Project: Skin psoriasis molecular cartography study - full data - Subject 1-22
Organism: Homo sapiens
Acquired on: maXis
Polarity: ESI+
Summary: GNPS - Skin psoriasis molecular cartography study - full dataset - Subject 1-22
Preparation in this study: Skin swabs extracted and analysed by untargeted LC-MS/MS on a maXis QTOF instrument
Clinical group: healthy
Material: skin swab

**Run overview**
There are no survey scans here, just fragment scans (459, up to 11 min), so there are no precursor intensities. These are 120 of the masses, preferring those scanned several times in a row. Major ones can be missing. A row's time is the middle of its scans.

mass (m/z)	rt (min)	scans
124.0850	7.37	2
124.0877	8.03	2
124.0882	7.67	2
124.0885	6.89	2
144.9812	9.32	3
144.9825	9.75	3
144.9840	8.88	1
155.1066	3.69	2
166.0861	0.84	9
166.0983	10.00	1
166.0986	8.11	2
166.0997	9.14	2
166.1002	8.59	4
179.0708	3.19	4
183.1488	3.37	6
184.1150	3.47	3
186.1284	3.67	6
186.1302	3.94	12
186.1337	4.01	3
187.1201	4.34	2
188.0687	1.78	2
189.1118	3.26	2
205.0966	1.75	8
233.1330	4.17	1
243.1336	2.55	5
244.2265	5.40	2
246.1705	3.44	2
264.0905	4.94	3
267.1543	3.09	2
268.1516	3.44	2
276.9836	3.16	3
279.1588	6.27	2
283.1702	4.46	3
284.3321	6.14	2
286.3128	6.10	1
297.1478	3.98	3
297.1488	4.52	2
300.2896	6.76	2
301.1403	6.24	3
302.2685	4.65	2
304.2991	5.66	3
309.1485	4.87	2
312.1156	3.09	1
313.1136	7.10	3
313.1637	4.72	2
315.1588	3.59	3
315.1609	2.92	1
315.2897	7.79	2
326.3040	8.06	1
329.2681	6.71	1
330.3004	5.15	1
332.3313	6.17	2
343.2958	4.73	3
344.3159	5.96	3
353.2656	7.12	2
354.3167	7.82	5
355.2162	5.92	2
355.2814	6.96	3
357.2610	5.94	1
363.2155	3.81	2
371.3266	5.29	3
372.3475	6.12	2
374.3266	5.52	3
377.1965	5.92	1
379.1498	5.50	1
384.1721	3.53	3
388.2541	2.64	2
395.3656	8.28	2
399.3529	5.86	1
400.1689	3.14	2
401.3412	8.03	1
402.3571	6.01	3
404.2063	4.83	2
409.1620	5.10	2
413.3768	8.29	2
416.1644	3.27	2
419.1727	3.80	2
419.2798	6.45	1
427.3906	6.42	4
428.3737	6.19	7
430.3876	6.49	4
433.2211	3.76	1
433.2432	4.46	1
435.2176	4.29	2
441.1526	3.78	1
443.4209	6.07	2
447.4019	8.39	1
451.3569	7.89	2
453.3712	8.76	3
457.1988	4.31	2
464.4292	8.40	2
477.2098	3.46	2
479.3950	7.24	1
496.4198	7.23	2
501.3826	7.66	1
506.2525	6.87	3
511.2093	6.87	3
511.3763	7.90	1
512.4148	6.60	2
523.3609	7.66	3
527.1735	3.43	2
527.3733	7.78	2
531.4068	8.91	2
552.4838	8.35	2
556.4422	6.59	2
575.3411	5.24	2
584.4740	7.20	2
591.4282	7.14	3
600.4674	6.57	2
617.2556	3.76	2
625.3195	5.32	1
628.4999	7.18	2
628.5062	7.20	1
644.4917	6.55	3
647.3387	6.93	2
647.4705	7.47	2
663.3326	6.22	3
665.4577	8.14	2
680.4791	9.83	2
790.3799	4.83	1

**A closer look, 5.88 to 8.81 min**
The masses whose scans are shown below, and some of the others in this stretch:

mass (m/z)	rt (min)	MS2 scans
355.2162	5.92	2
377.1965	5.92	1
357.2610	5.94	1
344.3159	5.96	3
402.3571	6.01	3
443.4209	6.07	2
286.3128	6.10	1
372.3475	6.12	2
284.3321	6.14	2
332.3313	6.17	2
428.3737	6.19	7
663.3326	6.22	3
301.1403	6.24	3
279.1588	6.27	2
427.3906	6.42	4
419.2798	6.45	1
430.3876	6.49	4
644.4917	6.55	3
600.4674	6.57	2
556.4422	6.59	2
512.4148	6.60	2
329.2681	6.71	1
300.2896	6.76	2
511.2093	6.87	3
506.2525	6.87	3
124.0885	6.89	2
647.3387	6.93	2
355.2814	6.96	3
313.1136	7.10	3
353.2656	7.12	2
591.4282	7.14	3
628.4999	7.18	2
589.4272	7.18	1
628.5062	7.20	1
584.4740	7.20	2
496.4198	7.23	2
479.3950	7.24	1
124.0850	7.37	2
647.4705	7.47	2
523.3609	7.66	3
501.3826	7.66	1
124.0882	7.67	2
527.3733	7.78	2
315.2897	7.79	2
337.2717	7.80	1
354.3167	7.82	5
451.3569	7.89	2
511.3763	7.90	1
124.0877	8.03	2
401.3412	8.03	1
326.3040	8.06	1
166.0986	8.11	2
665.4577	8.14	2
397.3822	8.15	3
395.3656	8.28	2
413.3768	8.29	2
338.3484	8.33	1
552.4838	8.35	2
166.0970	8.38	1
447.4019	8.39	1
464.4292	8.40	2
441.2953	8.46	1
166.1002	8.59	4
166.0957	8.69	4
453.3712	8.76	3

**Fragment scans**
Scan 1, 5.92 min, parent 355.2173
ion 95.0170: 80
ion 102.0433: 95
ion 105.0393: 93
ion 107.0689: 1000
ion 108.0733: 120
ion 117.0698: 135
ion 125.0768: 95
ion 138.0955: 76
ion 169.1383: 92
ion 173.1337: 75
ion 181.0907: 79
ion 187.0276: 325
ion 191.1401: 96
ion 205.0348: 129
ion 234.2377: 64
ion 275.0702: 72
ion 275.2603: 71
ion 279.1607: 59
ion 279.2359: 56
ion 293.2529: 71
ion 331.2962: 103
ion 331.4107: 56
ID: Ion formula probably C16H35O6S+. A better scan would help confirm this.

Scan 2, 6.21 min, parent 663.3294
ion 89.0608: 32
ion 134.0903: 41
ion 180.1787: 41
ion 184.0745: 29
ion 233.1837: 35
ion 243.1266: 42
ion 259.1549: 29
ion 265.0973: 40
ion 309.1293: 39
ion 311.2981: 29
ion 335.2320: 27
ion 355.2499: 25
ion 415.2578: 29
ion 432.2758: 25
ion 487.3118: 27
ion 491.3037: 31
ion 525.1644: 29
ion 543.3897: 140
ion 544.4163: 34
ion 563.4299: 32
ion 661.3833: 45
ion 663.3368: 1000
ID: Low-mass fragments fit 89.0608 C4H9O2+.

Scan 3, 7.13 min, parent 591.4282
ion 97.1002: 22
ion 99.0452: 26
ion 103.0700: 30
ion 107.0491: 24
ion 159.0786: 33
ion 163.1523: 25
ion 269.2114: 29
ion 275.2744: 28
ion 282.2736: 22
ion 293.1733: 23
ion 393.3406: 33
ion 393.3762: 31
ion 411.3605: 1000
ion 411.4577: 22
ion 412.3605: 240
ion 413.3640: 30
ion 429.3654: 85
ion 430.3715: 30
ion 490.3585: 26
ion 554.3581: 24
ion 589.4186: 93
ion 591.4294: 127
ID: C35H59O7+; most likely C35H58O7 as [M+H]+. No structure assigned.
Candidates for C35H58O7 [M+H]+, with the chance of each: CCC(CCC(C)C1CCC2C3C(=O)C=C4CC(OC5OC(CO)C(O)C(O)C5O)CCC4(C)C3CCC12C)C(C)C (0.45); none of these (0.55)
Annotated peaks: 411.3605 = C29H47O+; 591.4294 = C35H59O7+ (precursor)

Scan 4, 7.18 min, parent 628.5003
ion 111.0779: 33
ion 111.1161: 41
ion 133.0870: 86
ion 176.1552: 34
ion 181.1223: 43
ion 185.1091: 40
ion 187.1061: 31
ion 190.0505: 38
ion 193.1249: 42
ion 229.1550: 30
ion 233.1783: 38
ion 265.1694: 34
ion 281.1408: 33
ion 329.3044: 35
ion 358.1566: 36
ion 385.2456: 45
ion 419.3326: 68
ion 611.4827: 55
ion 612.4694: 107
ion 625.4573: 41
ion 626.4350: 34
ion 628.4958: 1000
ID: Ion formula probably C32H70NO10+. A better scan would help confirm this.

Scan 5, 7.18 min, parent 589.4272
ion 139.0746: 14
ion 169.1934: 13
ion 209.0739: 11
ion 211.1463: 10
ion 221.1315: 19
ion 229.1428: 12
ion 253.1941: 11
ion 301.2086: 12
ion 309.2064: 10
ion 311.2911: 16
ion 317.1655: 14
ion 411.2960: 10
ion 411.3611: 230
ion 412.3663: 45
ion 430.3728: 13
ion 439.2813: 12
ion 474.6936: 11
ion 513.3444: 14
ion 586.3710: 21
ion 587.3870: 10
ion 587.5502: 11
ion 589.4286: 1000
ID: Tentatively CCCCCCCCCCCCCCOCCOCCOCCOCCOCCOCCOCCOCCO or a related isomer (C30H62O9, [M+Na]+). Another ion of the same compound would help confirm this.
Annotated peaks: 139.0746 = C8H11O2+; 229.1428 = C12H21O4+; 309.2064 = C18H29O4+; 411.2960 = C20H43O8+; 589.4286 = C30H62NaO9+ (precursor)

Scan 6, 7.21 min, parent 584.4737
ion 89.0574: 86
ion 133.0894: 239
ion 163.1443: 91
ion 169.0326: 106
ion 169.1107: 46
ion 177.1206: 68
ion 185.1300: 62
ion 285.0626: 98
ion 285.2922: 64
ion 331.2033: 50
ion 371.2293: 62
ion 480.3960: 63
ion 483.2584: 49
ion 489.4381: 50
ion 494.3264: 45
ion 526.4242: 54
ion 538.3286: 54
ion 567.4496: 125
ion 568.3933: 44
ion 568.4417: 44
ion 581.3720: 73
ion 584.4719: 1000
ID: Appears at about the same time as scan 5, and together they fit one molecule, C30H62O9, as [M+Na]+ there and [M+NH4]+ here. The ion is then C30H66NO9+.

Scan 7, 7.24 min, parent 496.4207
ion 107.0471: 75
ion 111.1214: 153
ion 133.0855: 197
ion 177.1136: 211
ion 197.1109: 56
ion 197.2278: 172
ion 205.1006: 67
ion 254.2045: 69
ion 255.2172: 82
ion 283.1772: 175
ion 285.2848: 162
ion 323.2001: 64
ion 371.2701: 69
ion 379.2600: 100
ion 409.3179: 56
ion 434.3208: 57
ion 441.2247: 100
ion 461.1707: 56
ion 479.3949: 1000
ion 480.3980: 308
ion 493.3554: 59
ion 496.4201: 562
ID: Ion formula probably C26H58NO7+. Another ion of the same compound would help confirm this.
Annotated peaks: 409.3179 = C21H45O7+ (loss of C5H13N); 479.3949 = C26H55O7+ (loss of NH3); 496.4201 = C26H58NO7+ (precursor)

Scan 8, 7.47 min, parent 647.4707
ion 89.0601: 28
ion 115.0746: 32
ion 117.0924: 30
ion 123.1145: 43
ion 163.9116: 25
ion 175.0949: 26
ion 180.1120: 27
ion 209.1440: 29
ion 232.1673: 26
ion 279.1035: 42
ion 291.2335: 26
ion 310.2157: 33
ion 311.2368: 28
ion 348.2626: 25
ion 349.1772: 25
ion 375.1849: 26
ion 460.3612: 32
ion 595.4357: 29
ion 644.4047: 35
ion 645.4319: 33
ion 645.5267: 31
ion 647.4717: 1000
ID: The ion is C33H68NaO10+. Another ion of the same compound would help confirm this.

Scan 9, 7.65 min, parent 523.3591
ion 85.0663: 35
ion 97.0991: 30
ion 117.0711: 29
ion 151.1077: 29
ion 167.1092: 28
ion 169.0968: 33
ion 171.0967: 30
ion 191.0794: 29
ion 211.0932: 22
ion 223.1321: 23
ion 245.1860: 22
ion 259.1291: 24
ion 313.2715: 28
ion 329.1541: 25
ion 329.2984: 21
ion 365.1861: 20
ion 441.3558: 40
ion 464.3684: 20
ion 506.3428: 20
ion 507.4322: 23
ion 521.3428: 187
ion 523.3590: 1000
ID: The ion is C28H52NaO7+. A better scan would help confirm this.

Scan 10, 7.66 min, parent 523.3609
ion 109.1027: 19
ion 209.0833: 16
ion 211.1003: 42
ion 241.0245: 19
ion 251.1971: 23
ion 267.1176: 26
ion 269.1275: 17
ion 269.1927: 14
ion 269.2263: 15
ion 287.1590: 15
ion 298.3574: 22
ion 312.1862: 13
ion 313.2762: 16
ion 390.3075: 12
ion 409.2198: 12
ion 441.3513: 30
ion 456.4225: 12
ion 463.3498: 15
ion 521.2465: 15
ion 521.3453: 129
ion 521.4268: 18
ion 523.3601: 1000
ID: Ion formula probably C28H52NaO7+. A better scan would help confirm this.

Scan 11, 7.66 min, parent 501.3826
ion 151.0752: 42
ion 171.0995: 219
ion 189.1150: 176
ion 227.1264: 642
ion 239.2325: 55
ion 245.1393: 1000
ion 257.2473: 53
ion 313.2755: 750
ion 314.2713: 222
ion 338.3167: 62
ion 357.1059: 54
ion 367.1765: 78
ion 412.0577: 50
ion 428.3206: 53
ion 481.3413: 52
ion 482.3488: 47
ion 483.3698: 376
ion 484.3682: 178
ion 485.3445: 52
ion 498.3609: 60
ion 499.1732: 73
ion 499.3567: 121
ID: Ion formula probably C28H53O7+. Another ion of the same compound would help confirm this.
Annotated peaks: 151.0752 = C9H11O2+; 227.1264 = C12H19O4+; 245.1393 = C12H21O5+; 257.2473 = C16H33O2+; 313.2755 = C19H37O3+; 483.3698 = C28H51O6+ (loss of H2O); 485.3445 = C27H49O7+ (loss of CH4)

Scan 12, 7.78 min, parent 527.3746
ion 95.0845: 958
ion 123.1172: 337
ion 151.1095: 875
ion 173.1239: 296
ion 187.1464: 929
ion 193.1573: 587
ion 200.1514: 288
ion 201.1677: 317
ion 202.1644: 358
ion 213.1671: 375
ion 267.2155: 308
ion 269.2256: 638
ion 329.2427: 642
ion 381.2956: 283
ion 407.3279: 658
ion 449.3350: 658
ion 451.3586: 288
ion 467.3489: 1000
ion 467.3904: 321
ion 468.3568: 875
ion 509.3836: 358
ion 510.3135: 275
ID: Low-mass fragments fit 123.1172 C9H15+.

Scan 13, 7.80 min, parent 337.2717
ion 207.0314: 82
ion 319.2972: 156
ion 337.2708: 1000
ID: Ion formula probably C19H38NaO3+. Another ion of the same compound would help confirm this.

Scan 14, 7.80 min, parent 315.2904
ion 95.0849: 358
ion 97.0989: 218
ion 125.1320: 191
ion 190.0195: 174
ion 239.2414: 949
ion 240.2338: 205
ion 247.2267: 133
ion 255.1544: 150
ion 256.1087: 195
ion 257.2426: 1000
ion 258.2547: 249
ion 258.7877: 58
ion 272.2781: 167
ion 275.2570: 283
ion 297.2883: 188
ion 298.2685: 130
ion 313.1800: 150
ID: The ion is C19H39O3+. A better scan would help confirm this. Much of the strong signal is not assigned to this ion.

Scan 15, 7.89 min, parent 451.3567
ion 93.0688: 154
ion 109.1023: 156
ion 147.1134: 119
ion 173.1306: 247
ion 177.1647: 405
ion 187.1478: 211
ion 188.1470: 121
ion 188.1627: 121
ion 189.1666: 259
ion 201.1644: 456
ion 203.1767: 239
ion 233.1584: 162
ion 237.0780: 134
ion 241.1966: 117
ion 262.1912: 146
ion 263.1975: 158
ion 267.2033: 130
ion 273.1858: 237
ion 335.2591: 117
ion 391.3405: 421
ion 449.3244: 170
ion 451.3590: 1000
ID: Ion formula probably C31H47O2+. Much of the strong signal is not assigned to this ion.

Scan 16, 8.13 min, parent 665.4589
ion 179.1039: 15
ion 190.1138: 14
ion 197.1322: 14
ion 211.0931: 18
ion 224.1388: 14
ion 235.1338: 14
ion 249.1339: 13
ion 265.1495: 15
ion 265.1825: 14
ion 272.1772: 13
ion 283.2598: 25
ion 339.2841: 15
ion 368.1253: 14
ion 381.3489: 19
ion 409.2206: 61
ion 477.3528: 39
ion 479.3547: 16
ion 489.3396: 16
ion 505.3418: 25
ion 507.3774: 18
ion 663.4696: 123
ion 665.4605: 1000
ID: The ion is C36H66NaO9+. Another ion of the same compound would help confirm this.
Annotated peaks: 179.1039 = C9H16NaO2+; 197.1322 = C15H17+; 211.0931 = C9H16NaO4+; 235.1338 = C14H19O3+; 249.1339 = C11H21O6+; 272.1772 = C18H24O2+•; 339.2841 = C19H40NaO3+; 409.2206 = C20H34NaO7+; 477.3528 = C27H50NaO5+; 479.3547 = C25H51O8+; 665.4605 = C36H66NaO9+ (precursor)

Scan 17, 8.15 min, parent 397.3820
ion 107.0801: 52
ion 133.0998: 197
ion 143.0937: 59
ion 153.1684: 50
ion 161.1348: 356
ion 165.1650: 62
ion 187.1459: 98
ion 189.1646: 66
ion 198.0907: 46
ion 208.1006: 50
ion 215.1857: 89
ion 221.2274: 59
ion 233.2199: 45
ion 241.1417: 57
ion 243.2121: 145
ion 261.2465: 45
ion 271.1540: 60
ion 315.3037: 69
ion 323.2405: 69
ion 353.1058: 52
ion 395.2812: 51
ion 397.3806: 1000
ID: The ion is C29H49+. A better scan would help confirm this.

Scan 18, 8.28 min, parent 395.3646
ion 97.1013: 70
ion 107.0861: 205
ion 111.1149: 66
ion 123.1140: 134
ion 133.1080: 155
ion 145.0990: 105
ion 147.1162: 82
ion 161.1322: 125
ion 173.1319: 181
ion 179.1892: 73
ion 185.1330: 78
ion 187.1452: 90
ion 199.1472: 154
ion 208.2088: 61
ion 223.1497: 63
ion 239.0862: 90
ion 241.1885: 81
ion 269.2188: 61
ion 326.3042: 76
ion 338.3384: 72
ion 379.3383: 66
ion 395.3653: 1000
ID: Ion formula probably C29H47+. A better scan would help confirm this.

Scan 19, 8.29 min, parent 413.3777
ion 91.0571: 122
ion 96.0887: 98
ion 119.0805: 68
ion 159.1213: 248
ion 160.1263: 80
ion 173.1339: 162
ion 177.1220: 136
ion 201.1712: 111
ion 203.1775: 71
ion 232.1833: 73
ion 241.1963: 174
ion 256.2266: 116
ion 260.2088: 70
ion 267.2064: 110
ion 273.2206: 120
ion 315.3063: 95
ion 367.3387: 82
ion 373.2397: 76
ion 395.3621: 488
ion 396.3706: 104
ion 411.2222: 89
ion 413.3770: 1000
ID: Ion formula probably C29H49O+.

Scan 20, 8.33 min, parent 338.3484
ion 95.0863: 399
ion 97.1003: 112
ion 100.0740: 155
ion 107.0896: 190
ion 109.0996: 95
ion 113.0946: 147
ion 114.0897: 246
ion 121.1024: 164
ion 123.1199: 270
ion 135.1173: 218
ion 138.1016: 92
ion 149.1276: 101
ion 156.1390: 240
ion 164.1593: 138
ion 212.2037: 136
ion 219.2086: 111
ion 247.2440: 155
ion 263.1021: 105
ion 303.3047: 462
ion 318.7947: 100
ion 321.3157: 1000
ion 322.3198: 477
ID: Low-mass fragments fit 135.1173 C10H15+, 97.1003 C7H13+, 95.0863 C7H11+.

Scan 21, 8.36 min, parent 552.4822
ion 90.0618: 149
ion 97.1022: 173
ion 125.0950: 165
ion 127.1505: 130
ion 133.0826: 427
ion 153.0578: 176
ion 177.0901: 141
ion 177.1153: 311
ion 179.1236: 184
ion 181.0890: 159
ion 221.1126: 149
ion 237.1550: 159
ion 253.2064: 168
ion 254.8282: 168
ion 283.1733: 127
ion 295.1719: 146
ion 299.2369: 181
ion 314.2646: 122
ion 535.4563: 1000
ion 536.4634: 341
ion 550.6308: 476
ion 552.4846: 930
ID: Ion formula probably C30H66NO7+. A better scan would help confirm this.

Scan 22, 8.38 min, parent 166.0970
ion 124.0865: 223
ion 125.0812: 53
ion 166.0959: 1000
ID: C8H12N3O+; most likely C8H11N3O as [M+H]+. No structure assigned.
Annotated peaks: 124.0865 = C6H10N3+ (loss of C2H2O); 166.0959 = C8H12N3O+ (precursor)

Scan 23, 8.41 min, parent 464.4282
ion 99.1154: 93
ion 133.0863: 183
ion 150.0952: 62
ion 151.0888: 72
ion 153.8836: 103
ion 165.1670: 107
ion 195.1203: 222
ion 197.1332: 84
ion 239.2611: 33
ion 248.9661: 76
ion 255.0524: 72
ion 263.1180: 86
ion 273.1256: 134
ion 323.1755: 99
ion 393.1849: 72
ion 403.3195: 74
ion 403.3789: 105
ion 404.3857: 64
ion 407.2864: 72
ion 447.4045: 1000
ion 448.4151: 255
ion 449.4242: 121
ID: C26H58NO5+; most likely C26H54O5 as [M+NH4]+. No structure assigned.
Candidates for C26H54O5 [M+NH4]+, with the chance of each: 2-[2-[2-(2-octadecoxyethoxy)ethoxy]ethoxy]ethanol, CCCCCCCCCCCCCCCCCCOCCOCCOCCOCCO (0.39); none of these (0.61)
Annotated peaks: 403.3789 = C24H51O4+ (loss of C2H7NO); 447.4045 = C26H55O5+ (loss of NH3)

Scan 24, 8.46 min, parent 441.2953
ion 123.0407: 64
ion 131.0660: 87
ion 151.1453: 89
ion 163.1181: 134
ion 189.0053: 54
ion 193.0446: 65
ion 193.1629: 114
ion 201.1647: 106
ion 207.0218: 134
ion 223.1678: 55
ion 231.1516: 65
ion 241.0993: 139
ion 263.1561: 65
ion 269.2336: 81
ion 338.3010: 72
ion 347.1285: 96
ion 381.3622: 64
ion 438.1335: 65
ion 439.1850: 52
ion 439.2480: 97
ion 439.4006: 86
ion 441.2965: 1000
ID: Ion formula probably C26H42NaO4+. A better scan would help confirm this.

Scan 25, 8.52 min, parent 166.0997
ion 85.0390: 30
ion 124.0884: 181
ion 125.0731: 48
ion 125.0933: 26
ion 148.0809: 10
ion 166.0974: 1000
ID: Neutral losses: C2H2O to 124.0884.

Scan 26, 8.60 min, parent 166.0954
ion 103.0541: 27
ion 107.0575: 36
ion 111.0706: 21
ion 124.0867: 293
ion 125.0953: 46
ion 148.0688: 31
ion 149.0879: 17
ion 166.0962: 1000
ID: Ion formula probably C6H13N3NaO+. A better scan would help confirm this.
Annotated peaks: 107.0575 = C4H8N2Na+ (loss of C2H5NO); 124.0867 = C6H10N3+; 166.0962 = C6H13N3NaO+ (precursor)

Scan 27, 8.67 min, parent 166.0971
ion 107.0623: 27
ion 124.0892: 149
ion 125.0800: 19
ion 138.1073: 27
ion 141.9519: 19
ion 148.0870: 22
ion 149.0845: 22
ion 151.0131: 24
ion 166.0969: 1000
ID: C8H12N3O+; most likely C8H11N3O as [M+H]+. No structure assigned.

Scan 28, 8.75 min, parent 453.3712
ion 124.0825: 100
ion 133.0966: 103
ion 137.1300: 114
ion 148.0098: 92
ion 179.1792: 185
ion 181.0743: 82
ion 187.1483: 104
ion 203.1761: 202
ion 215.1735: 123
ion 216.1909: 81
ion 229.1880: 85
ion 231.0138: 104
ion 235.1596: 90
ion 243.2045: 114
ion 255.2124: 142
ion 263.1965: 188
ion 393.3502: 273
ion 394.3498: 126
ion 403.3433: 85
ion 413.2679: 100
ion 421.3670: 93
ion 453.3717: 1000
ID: The ion is C31H49O2+. A better scan would help confirm this.

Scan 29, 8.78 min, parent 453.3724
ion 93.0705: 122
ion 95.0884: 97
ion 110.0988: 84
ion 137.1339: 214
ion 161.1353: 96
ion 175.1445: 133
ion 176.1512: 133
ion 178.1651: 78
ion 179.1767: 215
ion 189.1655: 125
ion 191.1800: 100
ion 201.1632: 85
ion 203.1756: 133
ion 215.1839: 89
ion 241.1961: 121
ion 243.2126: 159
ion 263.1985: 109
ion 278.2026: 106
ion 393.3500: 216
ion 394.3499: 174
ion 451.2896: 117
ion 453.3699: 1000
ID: Ion formula probably C31H49O2+.

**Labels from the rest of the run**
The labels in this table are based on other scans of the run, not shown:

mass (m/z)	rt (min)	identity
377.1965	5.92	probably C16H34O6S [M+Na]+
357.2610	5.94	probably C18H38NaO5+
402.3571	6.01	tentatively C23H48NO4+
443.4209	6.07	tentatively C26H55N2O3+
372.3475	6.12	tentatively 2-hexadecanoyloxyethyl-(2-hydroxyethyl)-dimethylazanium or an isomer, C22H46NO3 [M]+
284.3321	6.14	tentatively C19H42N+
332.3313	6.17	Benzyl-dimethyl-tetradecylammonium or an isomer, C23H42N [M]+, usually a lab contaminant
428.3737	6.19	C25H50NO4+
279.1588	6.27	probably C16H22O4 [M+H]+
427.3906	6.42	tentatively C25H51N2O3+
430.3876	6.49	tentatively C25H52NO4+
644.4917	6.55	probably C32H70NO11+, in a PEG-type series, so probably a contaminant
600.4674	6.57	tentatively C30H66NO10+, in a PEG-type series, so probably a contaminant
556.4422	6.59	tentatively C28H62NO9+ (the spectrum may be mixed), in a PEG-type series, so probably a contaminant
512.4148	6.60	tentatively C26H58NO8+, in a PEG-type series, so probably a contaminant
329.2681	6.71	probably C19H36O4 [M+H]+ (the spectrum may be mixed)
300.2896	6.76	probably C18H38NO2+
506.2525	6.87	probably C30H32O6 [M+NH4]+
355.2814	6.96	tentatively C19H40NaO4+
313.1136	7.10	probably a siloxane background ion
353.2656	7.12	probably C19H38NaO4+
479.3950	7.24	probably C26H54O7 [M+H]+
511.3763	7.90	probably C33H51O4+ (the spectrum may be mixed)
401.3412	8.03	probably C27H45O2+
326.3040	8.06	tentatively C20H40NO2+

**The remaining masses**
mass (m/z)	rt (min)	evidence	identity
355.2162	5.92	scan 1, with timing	probably [M+H]+ of the molecule that gives 377.1965 (C16H34O6S)
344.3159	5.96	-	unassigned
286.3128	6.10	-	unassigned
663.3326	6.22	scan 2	unassigned
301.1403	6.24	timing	probably [M+Na]+ of the molecule that gives 279.1588 (C16H22O4)
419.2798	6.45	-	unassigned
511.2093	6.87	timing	probably [M+Na]+ of the molecule that gives 506.2525 (C30H32O6)
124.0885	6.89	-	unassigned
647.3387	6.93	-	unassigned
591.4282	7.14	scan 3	probably C35H58O7 [M+H]+
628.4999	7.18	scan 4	tentatively C32H70NO10+, in a PEG-type series, so probably a contaminant
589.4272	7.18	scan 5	tentatively CCCCCCCCCCCCCCOCCOCCOCCOCCOCCOCCOCCOCCO or an isomer, C30H62O9 [M+Na]+, usually a lab contaminant
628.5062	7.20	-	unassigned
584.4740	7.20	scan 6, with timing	probably [M+NH4]+ of the molecule that gives 589.4272 (tentatively CCCCCCCCCCCCCCOCCOCCOCCOCCOCCOCCOCCOCCO or an isomer), usually a lab contaminant
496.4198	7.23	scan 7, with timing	probably [M+NH4]+ of the molecule that gives 479.3950 (C26H54O7)
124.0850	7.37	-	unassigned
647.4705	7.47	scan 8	probably C33H68NaO10+
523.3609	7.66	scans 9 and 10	probably C28H52NaO7+
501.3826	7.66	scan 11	tentatively C28H53O7+
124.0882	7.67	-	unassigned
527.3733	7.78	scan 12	unassigned
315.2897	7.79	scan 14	probably C19H39O3+ (the spectrum may be mixed)
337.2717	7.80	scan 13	tentatively C19H38NaO3+
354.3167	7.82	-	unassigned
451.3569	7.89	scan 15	tentatively C31H47O2+ (the spectrum may be mixed)
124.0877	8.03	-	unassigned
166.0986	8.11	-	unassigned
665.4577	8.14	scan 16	probably C36H66NaO9+
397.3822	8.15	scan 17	probably C29H49+
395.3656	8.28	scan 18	tentatively C29H47+
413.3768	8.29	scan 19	tentatively C29H49O+
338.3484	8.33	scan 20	unassigned
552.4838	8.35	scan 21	tentatively C30H66NO7+
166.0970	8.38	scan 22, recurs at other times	probably C8H11N3O [M+H]+ (perhaps background, or a peak's tail)
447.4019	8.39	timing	probably [M+H]+ of the molecule that gives 464.4292 (C26H54O5)
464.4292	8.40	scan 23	probably C26H54O5 [M+NH4]+
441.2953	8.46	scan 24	tentatively C26H42NaO4+
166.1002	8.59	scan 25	unassigned
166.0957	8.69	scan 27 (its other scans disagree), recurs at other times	probably C8H11N3O [M+H]+ (perhaps background, or a peak's tail)
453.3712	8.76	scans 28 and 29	probably C31H49O2+

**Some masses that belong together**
- At 5.92 min, 2 masses probably come from one molecule, C16H34O6S: 377.1965 [M+Na]+ and 355.2162 [M+H]+.
- At 6.27 min, 2 masses probably come from one molecule, C16H22O4: 279.1588 [M+H]+ and 301.1403 [M+Na]+.
- At 6.87 min, 2 masses probably come from one molecule, C30H32O6: 506.2525 [M+NH4]+ and 511.2093 [M+Na]+.
- At 7.18 min, 2 masses probably come from one molecule, tentatively CCCCCCCCCCCCCCOCCOCCOCCOCCOCCOCCOCCOCCO or an isomer (C30H62O9), usually a lab contaminant: 589.4272 [M+Na]+ and 584.4740 [M+NH4]+.
- At 7.24 min, 2 masses probably come from one molecule, C26H54O7: 479.3950 [M+H]+ and 496.4198 [M+NH4]+.
- At 8.40 min, 2 masses probably come from one molecule, C26H54O5: 464.4292 [M+NH4]+ and 447.4019 [M+H]+.